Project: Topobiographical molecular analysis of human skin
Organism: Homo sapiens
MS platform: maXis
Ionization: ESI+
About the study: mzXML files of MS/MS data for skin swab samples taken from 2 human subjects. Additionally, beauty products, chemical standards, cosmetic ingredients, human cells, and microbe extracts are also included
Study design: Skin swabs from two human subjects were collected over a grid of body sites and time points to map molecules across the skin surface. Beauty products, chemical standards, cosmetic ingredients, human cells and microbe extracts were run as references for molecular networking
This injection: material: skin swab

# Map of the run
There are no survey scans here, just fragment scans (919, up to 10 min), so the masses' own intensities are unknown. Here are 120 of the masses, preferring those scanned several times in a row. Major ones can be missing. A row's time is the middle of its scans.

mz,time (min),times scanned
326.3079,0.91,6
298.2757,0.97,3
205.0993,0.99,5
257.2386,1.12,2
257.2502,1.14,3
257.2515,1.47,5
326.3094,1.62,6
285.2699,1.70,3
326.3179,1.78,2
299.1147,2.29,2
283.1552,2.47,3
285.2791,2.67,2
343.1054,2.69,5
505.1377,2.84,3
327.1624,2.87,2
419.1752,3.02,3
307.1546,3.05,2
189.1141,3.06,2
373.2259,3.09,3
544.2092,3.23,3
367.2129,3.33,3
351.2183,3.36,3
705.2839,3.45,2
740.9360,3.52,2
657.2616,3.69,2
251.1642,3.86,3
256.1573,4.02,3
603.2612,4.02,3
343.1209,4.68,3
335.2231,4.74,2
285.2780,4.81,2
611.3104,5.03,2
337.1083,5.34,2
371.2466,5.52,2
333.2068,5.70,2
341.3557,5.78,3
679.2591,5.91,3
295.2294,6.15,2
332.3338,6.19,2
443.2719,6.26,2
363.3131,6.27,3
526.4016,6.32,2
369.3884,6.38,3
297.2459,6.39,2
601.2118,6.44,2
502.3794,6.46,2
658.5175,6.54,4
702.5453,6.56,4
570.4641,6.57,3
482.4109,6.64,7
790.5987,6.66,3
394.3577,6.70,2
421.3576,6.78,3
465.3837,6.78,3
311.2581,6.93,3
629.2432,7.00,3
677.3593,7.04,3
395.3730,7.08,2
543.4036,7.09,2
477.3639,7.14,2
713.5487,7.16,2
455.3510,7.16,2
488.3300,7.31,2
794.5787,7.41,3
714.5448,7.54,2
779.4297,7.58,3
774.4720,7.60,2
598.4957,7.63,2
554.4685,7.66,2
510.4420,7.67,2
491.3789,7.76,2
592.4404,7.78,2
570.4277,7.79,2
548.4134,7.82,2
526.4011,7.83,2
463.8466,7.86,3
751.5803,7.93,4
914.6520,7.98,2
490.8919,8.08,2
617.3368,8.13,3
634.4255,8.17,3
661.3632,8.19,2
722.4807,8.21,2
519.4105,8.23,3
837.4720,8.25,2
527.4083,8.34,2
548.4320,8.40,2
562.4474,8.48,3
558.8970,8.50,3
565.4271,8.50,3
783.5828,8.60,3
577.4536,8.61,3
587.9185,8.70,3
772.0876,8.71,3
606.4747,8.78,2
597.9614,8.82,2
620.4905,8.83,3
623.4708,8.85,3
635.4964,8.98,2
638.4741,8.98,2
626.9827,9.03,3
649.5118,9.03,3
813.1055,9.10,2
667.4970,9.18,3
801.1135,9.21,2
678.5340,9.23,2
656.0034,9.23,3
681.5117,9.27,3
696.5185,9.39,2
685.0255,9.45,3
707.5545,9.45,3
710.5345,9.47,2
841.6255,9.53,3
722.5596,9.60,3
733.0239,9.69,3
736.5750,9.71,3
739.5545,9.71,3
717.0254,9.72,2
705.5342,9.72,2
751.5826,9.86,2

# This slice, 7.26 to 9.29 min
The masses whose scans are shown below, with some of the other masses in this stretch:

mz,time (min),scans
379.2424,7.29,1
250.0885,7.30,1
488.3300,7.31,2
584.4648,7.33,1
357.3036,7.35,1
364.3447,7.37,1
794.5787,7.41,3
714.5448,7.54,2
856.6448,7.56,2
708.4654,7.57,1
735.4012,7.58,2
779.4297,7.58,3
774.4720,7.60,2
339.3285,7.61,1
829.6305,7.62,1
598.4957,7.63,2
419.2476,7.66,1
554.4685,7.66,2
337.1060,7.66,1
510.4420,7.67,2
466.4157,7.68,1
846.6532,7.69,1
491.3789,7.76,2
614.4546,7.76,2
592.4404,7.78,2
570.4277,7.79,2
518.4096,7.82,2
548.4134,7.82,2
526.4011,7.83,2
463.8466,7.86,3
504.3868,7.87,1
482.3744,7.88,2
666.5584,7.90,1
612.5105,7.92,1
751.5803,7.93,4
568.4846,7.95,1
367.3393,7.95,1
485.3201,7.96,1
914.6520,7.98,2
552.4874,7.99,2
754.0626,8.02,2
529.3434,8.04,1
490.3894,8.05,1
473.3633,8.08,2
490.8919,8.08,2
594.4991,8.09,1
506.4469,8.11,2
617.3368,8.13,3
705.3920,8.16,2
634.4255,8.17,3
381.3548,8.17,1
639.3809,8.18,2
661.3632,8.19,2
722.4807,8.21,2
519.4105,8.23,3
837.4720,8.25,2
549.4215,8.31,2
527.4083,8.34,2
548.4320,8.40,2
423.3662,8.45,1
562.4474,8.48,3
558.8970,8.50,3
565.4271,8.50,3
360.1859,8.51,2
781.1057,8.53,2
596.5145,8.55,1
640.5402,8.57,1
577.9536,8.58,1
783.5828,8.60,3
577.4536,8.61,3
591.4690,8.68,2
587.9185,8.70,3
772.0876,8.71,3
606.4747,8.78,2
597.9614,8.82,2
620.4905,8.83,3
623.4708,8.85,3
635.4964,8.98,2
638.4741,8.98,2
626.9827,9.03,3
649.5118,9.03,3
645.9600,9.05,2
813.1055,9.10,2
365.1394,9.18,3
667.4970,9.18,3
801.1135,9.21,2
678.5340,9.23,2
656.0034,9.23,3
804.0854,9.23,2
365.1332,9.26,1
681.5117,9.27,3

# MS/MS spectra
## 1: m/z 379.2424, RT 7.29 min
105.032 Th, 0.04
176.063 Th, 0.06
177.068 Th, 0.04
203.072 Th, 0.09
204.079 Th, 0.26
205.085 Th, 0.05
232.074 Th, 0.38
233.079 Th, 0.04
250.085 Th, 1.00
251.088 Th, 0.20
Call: [M+NH4]+ of C24H27NO2, probably Octocrylene, CCCCC(CC)COC(=O)C(C#N)=C(c1ccccc1)c1ccccc1. Confidence 0.77.
Fragment ions:
105.032: C7H5O+
204.079: C15H10N+ from *C(C#N)=C(c1ccccc1)c1ccccc1
250.085: C16H12NO2+ from *OC(=O)C(C#N)=C(c1ccccc1)c1ccccc1
Candidates for C24H27NO2 [M+NH4]+, with the chance of each:
Octocrylene, CCCCC(CC)COC(=O)C(C#N)=C(c1ccccc1)c1ccccc1: 0.77
octan-2-yl 2-cyano-3,3-diphenylprop-2-enoate, CCCCCCC(C)OC(=O)C(C#N)=C(c1ccccc1)c1ccccc1: 0.04
not listed: 0.19

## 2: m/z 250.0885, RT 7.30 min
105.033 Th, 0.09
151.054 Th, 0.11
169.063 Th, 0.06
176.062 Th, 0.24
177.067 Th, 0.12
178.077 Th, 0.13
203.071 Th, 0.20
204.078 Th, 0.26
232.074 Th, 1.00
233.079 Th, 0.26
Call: C16H12NO2+; most likely C16H11NO2 as [M+H]+. No structure assigned. Confidence 0.97.
Fragment ions:
105.033: C7H5O+
151.054: C12H7+ (C4H5NO2 lost)
169.063: C12H9O+ (C4H3NO lost)
177.067: C14H9+ (C2H3NO2 lost)
204.078: C15H10N+ (CH2O2 lost)
232.074: C16H10NO+ (H2O lost)
Candidates for C16H11NO2 [M+H]+, with the chance of each:
2-Cyano-3,3-diphenylacrylic acid, N#CC(C(=O)O)=C(c1ccccc1)c1ccccc1: 0.18
O=C1C(=CNc2ccccc2)C(=O)c2ccccc21 (in silico): 0.04
not listed: 0.78

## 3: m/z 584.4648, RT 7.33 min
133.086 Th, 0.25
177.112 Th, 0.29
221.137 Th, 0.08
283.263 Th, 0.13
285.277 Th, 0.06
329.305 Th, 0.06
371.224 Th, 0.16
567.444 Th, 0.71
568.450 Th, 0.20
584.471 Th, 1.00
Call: C30H66NO9+; most likely C30H62O9 as [M+NH4]+. No structure assigned. Confidence 0.89.
Fragment ions:
133.086: C6H13O3+
177.112: C8H17O4+
221.137: C10H21O5+
283.263: C18H35O2+
285.277: C18H37O2+
371.224: C16H35O9+
567.444: C30H63O9+ (NH3 lost)
584.471: precursor
Candidates for C30H62O9 [M+NH4]+, with the chance of each:
CCCCCCCCCCCCCCOCCOCCOCCOCCOCCOCCOCCOCCO: 0.51
not listed: 0.49

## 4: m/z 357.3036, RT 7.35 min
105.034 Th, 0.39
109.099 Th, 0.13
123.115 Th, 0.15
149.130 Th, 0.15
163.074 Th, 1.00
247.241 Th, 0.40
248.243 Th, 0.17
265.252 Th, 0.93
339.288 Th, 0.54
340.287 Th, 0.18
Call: Ion formula C21H41O4+; adduct and structure open. Confidence 1.00.
Fragment ions:
105.034: C7H5O+
109.099: C8H13+
123.115: C9H15+
149.130: C11H17+
247.241: C18H31+
265.252: C18H33O+ (C3H8O3 lost)
339.288: C21H39O3+ (H2O lost)

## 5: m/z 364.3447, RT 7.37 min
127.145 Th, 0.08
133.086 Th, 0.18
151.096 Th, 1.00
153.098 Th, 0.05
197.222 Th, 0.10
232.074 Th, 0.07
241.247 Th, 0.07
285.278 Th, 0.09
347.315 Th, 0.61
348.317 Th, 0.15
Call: Tentatively 2-[2-(2-tetradecoxyethoxy)ethoxy]ethanol, CCCCCCCCCCCCCCOCCOCCOCCO or a related isomer (C20H42O4, [M+NH4]+). This scan alone may not settle the call. Confidence 0.64.
Fragment ions:
151.096: C6H15O4+
285.278: C18H37O2+
347.315: C20H43O4+ (NH3 lost)

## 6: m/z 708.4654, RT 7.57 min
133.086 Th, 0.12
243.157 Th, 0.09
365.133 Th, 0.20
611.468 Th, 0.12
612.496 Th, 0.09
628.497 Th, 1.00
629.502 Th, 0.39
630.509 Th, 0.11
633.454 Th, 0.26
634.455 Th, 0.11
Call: Tentative composition C34H71KNO11+. This ion alone may not settle the call.

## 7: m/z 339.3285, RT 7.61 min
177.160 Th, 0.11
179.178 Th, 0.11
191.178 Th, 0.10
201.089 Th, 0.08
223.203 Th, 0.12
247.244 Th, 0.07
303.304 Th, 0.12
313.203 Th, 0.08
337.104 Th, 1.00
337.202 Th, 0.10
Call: Tentative composition C22H43O2+. This scan alone may not settle the call. Some main peaks are unassigned, so the spectrum may be mixed.

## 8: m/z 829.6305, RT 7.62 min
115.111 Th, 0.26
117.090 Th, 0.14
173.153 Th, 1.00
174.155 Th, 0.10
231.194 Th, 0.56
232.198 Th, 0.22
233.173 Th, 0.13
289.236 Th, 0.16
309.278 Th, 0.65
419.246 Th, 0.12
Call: C43H89O14+; most likely C43H88O14 as [M+H]+. No structure assigned. Confidence 0.88.
Fragment ions:
115.111: C7H15O+
117.090: C6H13O2+
173.153: C10H21O2+
231.194: C13H27O3+
233.173: C12H25O4+
289.236: C16H33O4+
309.278: C20H37O2+
Candidates for C43H88O14 [M+H]+, with the chance of each:
CCCCOC(C)COC(C)COC(C)COC(C)COC(C)COC(C)COC(C)COC(C)COC(C)COC(C)COC(C)COC(C)COC(C)CO: 0.18
CCCCOCC(C)OCC(C)OCC(C)OCC(C)OCC(C)OCC(C)OCC(C)OCC(C)OCC(C)OCC(C)OCC(C)OCC(C)OCC(C)O (in silico): 0.08
CCCCOCCCOCCCOCCCOCCCOCCCOCCCOCCCOCCCOCCCOCCCOCCCOCCCOCCCO: 0.05
not listed: 0.69

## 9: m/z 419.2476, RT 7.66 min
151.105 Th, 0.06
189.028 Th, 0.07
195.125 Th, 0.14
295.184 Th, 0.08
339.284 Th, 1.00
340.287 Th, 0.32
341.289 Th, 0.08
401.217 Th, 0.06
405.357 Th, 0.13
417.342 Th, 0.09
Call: Tentative composition C19H40NaO6S+. This ion alone may not settle the call. Confidence 0.62.
Fragment ions:
339.284: C19H40NaO3+ (SO3 lost)

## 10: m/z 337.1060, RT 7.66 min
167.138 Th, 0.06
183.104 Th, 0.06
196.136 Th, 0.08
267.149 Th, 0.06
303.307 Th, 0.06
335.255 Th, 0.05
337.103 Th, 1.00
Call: Ion formula C18H18NaO5+; adduct and structure open. This ion alone may not settle the call.

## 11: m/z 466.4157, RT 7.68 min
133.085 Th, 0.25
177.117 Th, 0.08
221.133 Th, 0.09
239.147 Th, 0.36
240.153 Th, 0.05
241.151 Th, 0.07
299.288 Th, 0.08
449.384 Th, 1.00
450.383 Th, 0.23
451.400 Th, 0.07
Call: C25H56NO6+; most likely C25H52O6 as [M+NH4]+. No structure assigned. Confidence 0.81.
Fragment ions:
239.147: C10H23O6+
449.384: C25H53O6+ (NH3 lost)
Candidates for C25H52O6 [M+NH4]+, with the chance of each:
CCCCCCCCCCCCCCCOCCOCCOCCOCCOCCO: 0.45
CC(C)CCCC(C)CCCC(C)CCOCCOCCOCCOCCOCCO: 0.07
not listed: 0.48

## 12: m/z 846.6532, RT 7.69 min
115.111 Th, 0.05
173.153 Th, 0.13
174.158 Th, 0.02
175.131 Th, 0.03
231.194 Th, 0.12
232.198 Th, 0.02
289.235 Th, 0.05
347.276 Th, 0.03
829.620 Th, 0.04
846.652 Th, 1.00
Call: Elutes with scan 8, and the two masses fit one molecule, C43H88O14, as [M+H]+ there and [M+NH4]+ here. The ion is then C43H92NO14+.
Fragment ions:
115.111: C7H15O+
173.153: C10H21O2+
175.131: C9H19O3+
231.194: C13H27O3+
289.235: C16H33O4+
829.620: C43H89O14+ (NH3 lost)
846.652: precursor
Candidates for C43H88O14 [M+NH4]+, with the chance of each:
CCCCOC(C)COC(C)COC(C)COC(C)COC(C)COC(C)COC(C)COC(C)COC(C)COC(C)COC(C)COC(C)COC(C)CO: 0.26
CCCCOCC(C)OCC(C)OCC(C)OCC(C)OCC(C)OCC(C)OCC(C)OCC(C)OCC(C)OCC(C)OCC(C)OCC(C)OCC(C)O (in silico): 0.09
not listed: 0.65

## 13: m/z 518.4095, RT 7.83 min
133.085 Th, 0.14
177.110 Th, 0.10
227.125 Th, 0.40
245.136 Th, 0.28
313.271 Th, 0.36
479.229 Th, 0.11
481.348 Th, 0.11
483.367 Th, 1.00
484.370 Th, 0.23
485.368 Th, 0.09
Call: Tentative composition C28H56NO7+.
Fragment ions:
227.125: C12H19O4+
245.136: C12H21O5+
313.271: C19H37O3+
483.367: C28H51O6+ (H2O + NH3 lost)

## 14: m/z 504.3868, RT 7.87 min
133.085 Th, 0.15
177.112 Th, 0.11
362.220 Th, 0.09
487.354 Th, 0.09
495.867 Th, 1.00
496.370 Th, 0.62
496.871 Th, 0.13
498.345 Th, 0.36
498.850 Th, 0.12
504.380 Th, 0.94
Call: Tentative composition C27H54NO7+. This scan alone may not settle the call. Some main peaks are unassigned, so the spectrum may be mixed.

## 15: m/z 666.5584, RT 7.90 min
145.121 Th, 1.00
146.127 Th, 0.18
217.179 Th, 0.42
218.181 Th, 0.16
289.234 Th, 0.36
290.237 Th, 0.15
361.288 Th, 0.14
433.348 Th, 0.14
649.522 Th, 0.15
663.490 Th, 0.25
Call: C36H76NO9+; most likely C36H72O9 as [M+NH4]+. No structure assigned. Confidence 0.78.
Fragment ions:
145.121: C8H17O2+
217.179: C12H25O3+
289.234: C16H33O4+
361.288: C27H37+
433.348: C24H49O6+
649.522: C36H73O9+ (NH3 lost)
Candidates for C36H72O9 [M+NH4]+, with the chance of each:
1,6,11,16,21,26,31,36,41-nonaoxacyclopentatetracontane, C1CCOCCCCOCCCCOCCCCOCCCCOCCCCOCCCCOCCCCOCCCCOC1: 0.47
CCC1COC(CC)COC(CC)COC(CC)COC(CC)COC(CC)COC(CC)COC(CC)COC(CC)CO1 (in silico): 0.03
not listed: 0.50

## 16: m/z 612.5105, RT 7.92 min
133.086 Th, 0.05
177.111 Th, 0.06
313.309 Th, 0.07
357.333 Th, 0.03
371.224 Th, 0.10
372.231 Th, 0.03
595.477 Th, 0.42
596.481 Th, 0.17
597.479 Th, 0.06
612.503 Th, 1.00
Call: Tentatively CCCCCCCCCCCCCCCCOCCOCCOCCOCCOCCOCCOCCOCCO or a related isomer (C32H66O9, [M+NH4]+). Confidence 0.54.
Fragment ions:
313.309: C20H41O2+
371.224: C16H35O9+
595.477: C32H67O9+ (NH3 lost)
612.503: precursor

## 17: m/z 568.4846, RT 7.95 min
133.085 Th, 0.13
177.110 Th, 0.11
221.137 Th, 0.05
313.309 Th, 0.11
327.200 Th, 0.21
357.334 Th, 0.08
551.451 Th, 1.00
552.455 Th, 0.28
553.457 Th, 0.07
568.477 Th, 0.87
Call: Tentatively CCCCCCCCCCCCCCCCOCCOCCOCCOCCOCCOCCOCCO or a related isomer (C30H62O8, [M+NH4]+). Confidence 0.56. Class: Organooxygen compounds.
Fragment ions:
327.200: C14H31O8+
551.451: C30H63O8+ (NH3 lost)
568.477: precursor

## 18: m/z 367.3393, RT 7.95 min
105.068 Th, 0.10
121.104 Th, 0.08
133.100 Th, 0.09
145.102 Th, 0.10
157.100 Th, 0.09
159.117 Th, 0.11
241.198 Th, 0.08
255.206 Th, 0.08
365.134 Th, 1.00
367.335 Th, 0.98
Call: Tentative composition C27H43+. This scan alone may not settle the call.

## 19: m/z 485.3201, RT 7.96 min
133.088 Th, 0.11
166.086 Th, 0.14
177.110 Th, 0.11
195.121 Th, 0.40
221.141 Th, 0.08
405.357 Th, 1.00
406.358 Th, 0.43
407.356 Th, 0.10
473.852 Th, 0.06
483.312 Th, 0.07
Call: C23H49O8S+; most likely C23H48O8S as [M+H]+. No structure assigned. Confidence 0.93.
Fragment ions:
177.110: C8H17O4+
195.121: C8H19O5+
405.357: C23H49O5+ (SO3 lost)
Candidates for C23H48O8S [M+H]+, with the chance of each:
CCCCCCCCCCCCCCCOCCOCCOCCOCCOS(=O)(=O)O: 0.52
not listed: 0.48

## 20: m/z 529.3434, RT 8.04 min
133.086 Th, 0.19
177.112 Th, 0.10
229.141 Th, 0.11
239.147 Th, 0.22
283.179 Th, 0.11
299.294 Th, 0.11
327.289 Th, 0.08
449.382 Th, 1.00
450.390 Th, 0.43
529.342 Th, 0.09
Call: C25H53O9S+; most likely C25H52O9S as [M+H]+. No structure assigned. This scan alone may not settle the call. Confidence 0.74.
Fragment ions:
133.086: C6H13O3+
177.112: C8H17O4+
229.141: C12H21O4+
299.294: C19H39O2+
327.289: C20H39O3+
449.382: C25H53O6+ (SO3 lost)
529.342: precursor
Candidates for C25H52O9S [M+H]+, with the chance of each:
CCCCCCCCCCCCCCCOCCOCCOCCOCCOCCOS(=O)(=O)O: 0.33
not listed: 0.67

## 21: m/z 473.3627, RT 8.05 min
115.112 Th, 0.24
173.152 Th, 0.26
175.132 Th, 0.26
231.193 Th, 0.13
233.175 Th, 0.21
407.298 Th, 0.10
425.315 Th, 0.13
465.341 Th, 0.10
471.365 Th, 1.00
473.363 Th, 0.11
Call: Tentative composition C30H49O4+.

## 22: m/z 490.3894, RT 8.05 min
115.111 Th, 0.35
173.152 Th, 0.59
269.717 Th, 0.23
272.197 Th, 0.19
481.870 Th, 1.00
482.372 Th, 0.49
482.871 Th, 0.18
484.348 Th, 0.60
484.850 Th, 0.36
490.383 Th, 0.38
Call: Tentative composition C30H52NO4+. This scan alone may not settle the call. Some main peaks are unassigned, so the spectrum may be mixed.

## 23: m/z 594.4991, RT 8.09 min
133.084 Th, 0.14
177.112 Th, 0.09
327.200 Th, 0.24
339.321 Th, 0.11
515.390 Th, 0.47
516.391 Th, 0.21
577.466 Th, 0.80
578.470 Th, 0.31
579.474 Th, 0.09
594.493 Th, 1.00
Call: Tentative composition C32H68NO8+. This scan alone may not settle the call. Confidence 0.55.
Fragment ions:
327.200: C14H31O8+
577.466: C32H65O8+ (NH3 lost)
594.493: precursor
Candidates for C32H64O8 [M+NH4]+, with the chance of each:
CCCCCCCCC=CCCCCCCCCOCCOCCOCCOCCOCCOCCOCCO: 0.25
not listed: 0.75

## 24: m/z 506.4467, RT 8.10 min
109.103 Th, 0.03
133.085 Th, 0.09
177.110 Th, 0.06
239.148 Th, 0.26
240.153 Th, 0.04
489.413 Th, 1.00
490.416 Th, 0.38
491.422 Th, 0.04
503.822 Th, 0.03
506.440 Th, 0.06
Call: Tentatively CCCCCCCCC=CCCCCCCCCOCCOCCOCCOCCOCCO or a related isomer (C28H56O6, [M+NH4]+). Confidence 0.58.
Fragment ions:
239.148: C10H23O6+
489.413: C28H57O6+ (NH3 lost)
506.440: precursor

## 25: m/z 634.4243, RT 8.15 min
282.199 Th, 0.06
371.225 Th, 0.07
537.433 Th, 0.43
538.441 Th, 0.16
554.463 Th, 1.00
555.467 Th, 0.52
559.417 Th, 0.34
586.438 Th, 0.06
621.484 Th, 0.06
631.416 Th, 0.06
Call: Tentative composition C29H64NO11S+. This scan alone may not settle the call.

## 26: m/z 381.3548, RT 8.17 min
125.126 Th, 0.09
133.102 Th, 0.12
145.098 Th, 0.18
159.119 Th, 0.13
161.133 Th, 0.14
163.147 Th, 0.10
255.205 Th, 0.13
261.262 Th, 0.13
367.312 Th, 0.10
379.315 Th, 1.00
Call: Tentative composition C28H45+. This scan alone may not settle the call.

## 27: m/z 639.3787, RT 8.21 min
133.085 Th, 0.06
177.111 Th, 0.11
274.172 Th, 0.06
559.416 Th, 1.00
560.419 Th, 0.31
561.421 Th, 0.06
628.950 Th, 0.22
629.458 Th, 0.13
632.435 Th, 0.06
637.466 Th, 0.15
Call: C29H60NaO11S+; most likely C29H60O11S as [M+Na]+. No structure assigned. This scan alone may not settle the call. Confidence 0.81.
Fragment ions:
133.085: C6H13O3+
177.111: C8H17O4+
559.416: C29H60NaO8+ (SO3 lost)
Candidates for C29H60O11S [M+Na]+, with the chance of each:
CCCCCCCCCCCCCCCOCCOCCOCCOCCOCCOCCOCCOS(=O)(=O)O (in silico): 0.16
not listed: 0.84

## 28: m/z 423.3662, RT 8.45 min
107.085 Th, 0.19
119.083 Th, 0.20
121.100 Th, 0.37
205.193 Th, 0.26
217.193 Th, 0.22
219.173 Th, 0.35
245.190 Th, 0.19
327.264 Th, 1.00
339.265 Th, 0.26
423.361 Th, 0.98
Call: C30H47O+; most likely C30H46O as [M+H]+. No structure assigned. Confidence 0.80.
Fragment ions:
107.085: C8H11+
119.083: C9H11+
121.100: C9H13+
205.193: C15H25+
217.193: C16H25+
219.173: C15H23O+
245.190: C17H25O+
327.264: C23H35O+ (C7H12 lost)
339.265: C24H35O+ (C6H12 lost)
423.361: precursor

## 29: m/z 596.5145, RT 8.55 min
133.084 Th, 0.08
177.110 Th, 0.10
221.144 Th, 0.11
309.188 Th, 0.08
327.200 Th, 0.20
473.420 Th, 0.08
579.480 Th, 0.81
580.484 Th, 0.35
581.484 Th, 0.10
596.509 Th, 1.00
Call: Tentative composition C32H70NO8+. This scan alone may not settle the call. Confidence 0.69.
Fragment ions:
309.188: C14H29O7+
327.200: C14H31O8+
579.480: C32H67O8+ (NH3 lost)
596.509: precursor
Candidates for C32H66O8 [M+NH4]+, with the chance of each:
CCCCCCCCCCCCCCCCCCOCCOCCOCCOCCOCCOCCOCCO: 0.33
not listed: 0.67

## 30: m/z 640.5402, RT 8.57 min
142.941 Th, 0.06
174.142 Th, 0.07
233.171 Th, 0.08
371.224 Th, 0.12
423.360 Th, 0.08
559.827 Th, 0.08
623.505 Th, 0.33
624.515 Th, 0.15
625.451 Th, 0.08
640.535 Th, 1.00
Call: Tentative composition C34H74NO9+. This scan alone may not settle the call.

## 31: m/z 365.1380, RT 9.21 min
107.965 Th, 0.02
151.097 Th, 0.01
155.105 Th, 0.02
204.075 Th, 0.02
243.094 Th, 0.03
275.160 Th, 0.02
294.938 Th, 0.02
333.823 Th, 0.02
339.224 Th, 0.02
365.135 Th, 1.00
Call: Tentative composition C20H22NaO5+. This ion alone may not settle the call.

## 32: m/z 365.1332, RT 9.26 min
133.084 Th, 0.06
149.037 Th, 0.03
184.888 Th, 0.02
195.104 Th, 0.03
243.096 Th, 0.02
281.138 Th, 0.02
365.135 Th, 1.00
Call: [M+Na]+ of C20H22O5; best candidate, uncertain: Di(propylene glycol) dibenzoate, CC(COCC(C)OC(=O)c1ccccc1)OC(=O)c1ccccc1. Confidence 0.54. Class: Benzene and substituted derivatives. This ion alone may not settle the call.
Fragment ions:
243.096: C13H16NaO3+
365.135: precursor

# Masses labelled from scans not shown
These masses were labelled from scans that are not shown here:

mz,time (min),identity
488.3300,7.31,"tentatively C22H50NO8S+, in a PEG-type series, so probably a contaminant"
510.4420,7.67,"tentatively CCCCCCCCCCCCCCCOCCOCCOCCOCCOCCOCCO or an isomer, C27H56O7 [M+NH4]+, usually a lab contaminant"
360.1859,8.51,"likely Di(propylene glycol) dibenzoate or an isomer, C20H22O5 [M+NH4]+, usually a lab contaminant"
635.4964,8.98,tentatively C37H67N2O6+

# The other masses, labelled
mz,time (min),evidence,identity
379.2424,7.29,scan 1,"likely Octocrylene, C24H27NO2 [M+NH4]+, usually a lab contaminant"
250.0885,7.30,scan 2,probably C16H11NO2 [M+H]+
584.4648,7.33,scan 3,probably C30H62O9 [M+NH4]+
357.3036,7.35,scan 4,C21H41O4+
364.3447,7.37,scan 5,"tentatively 2-[2-(2-tetradecoxyethoxy)ethoxy]ethanol or an isomer, C20H42O4 [M+NH4]+, usually a lab contaminant"
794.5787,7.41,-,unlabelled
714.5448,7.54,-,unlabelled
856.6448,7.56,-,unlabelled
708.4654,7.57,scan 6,"tentatively C34H71KNO11+, in a PEG-type series, so probably a contaminant"
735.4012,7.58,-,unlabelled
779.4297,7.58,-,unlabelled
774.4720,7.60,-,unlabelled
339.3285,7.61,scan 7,tentatively C22H43O2+ (the spectrum may be mixed)
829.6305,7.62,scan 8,probably C43H88O14 [M+H]+
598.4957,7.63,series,"probably a PEG-type polymer or detergent, one of a series 44.026 Da apart in neutral mass"
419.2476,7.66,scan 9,tentatively C19H40NaO6S+
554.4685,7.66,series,"probably a PEG-type polymer or detergent, one of a series 44.026 Da apart in neutral mass"
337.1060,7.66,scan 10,probably C18H18NaO5+
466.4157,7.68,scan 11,"probably C25H52O6 [M+NH4]+, in a PEG-type series, so probably a contaminant"
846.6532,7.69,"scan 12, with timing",probably [M+NH4]+ of the molecule that gives 829.6305 (C43H88O14)
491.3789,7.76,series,"probably a PEG-type polymer or detergent, one of a series 44.026 Da apart in neutral mass"
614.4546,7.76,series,"probably a PEG-type polymer or detergent, one of a series 44.026 Da apart in neutral mass"
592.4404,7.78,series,"probably a PEG-type polymer or detergent, one of a series 44.026 Da apart in neutral mass"
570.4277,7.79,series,"probably a PEG-type polymer or detergent, one of a series 44.026 Da apart in neutral mass"
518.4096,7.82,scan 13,tentatively C28H56NO7+
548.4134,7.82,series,"probably a PEG-type polymer or detergent, one of a series 44.026 Da apart in neutral mass"
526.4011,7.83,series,"probably a PEG-type polymer or detergent, one of a series 44.026 Da apart in neutral mass"
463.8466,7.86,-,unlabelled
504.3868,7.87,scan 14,"tentatively C27H54NO7+ (the spectrum may be mixed), in a PEG-type series, so probably a contaminant"
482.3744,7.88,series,"probably a PEG-type polymer or detergent, one of a series 44.026 Da apart in neutral mass"
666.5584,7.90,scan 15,probably C36H72O9 [M+NH4]+
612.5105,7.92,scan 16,"tentatively CCCCCCCCCCCCCCCCOCCOCCOCCOCCOCCOCCOCCOCCO or an isomer, C32H66O9 [M+NH4]+, usually a lab contaminant"
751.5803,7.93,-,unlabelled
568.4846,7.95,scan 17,"tentatively CCCCCCCCCCCCCCCCOCCOCCOCCOCCOCCOCCOCCO or an isomer, C30H62O8 [M+NH4]+, usually a lab contaminant"
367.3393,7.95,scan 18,tentatively C27H43+
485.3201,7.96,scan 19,probably C23H48O8S [M+H]+
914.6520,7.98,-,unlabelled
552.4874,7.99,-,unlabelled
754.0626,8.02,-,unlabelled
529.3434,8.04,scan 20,probably C25H52O9S [M+H]+
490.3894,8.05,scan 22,tentatively C30H52NO4+ (the spectrum may be mixed)
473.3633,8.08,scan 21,tentatively C30H49O4+
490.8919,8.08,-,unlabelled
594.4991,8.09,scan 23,tentatively C32H68NO8+
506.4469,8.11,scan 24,"tentatively CCCCCCCCC=CCCCCCCCCOCCOCCOCCOCCOCCO or an isomer, C28H56O6 [M+NH4]+, usually a lab contaminant"
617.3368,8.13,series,"probably a PEG-type polymer or detergent, one of a series 44.026 Da apart in neutral mass"
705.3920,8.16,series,"probably a PEG-type polymer or detergent, one of a series 44.026 Da apart in neutral mass"
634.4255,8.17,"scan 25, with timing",probably [M+NH4]+ of the molecule that gives 639.3809 (C29H60O11S)
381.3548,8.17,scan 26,tentatively C28H45+
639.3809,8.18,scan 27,probably C29H60O11S [M+Na]+
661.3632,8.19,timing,probably [M+2Na-H]+ of the molecule that gives 639.3809 (C29H60O11S)
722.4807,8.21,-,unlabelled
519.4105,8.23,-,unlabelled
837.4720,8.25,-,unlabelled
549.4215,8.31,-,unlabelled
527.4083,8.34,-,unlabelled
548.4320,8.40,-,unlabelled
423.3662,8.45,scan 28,probably C30H46O [M+H]+
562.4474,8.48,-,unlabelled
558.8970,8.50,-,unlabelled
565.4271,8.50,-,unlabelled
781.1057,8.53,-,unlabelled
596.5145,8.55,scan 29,tentatively C32H70NO8+
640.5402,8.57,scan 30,tentatively C34H74NO9+
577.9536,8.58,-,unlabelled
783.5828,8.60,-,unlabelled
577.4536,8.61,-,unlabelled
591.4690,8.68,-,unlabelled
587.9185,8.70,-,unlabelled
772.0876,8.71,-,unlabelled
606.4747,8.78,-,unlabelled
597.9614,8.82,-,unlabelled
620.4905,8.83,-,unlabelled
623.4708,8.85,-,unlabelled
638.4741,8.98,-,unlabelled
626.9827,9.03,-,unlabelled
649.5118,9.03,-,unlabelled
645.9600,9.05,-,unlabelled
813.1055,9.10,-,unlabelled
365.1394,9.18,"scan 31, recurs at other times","tentatively C20H22NaO5+ (perhaps background, or a peak's tail)"
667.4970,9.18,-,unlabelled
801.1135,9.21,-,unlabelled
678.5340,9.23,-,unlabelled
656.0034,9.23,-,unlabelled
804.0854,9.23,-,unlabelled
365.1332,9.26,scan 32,"tentatively Di(propylene glycol) dibenzoate, C20H22O5 [M+Na]+, usually a lab contaminant"
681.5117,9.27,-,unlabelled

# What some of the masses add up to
- At 7.62 min, 2 masses probably come from one molecule, C43H88O14: 829.6305 [M+H]+ and 846.6532 [M+NH4]+.
- At 8.18 min, 3 masses probably come from one molecule, C29H60O11S: 639.3809 [M+Na]+, 634.4255 [M+NH4]+ and 661.3632 [M+2Na-H]+.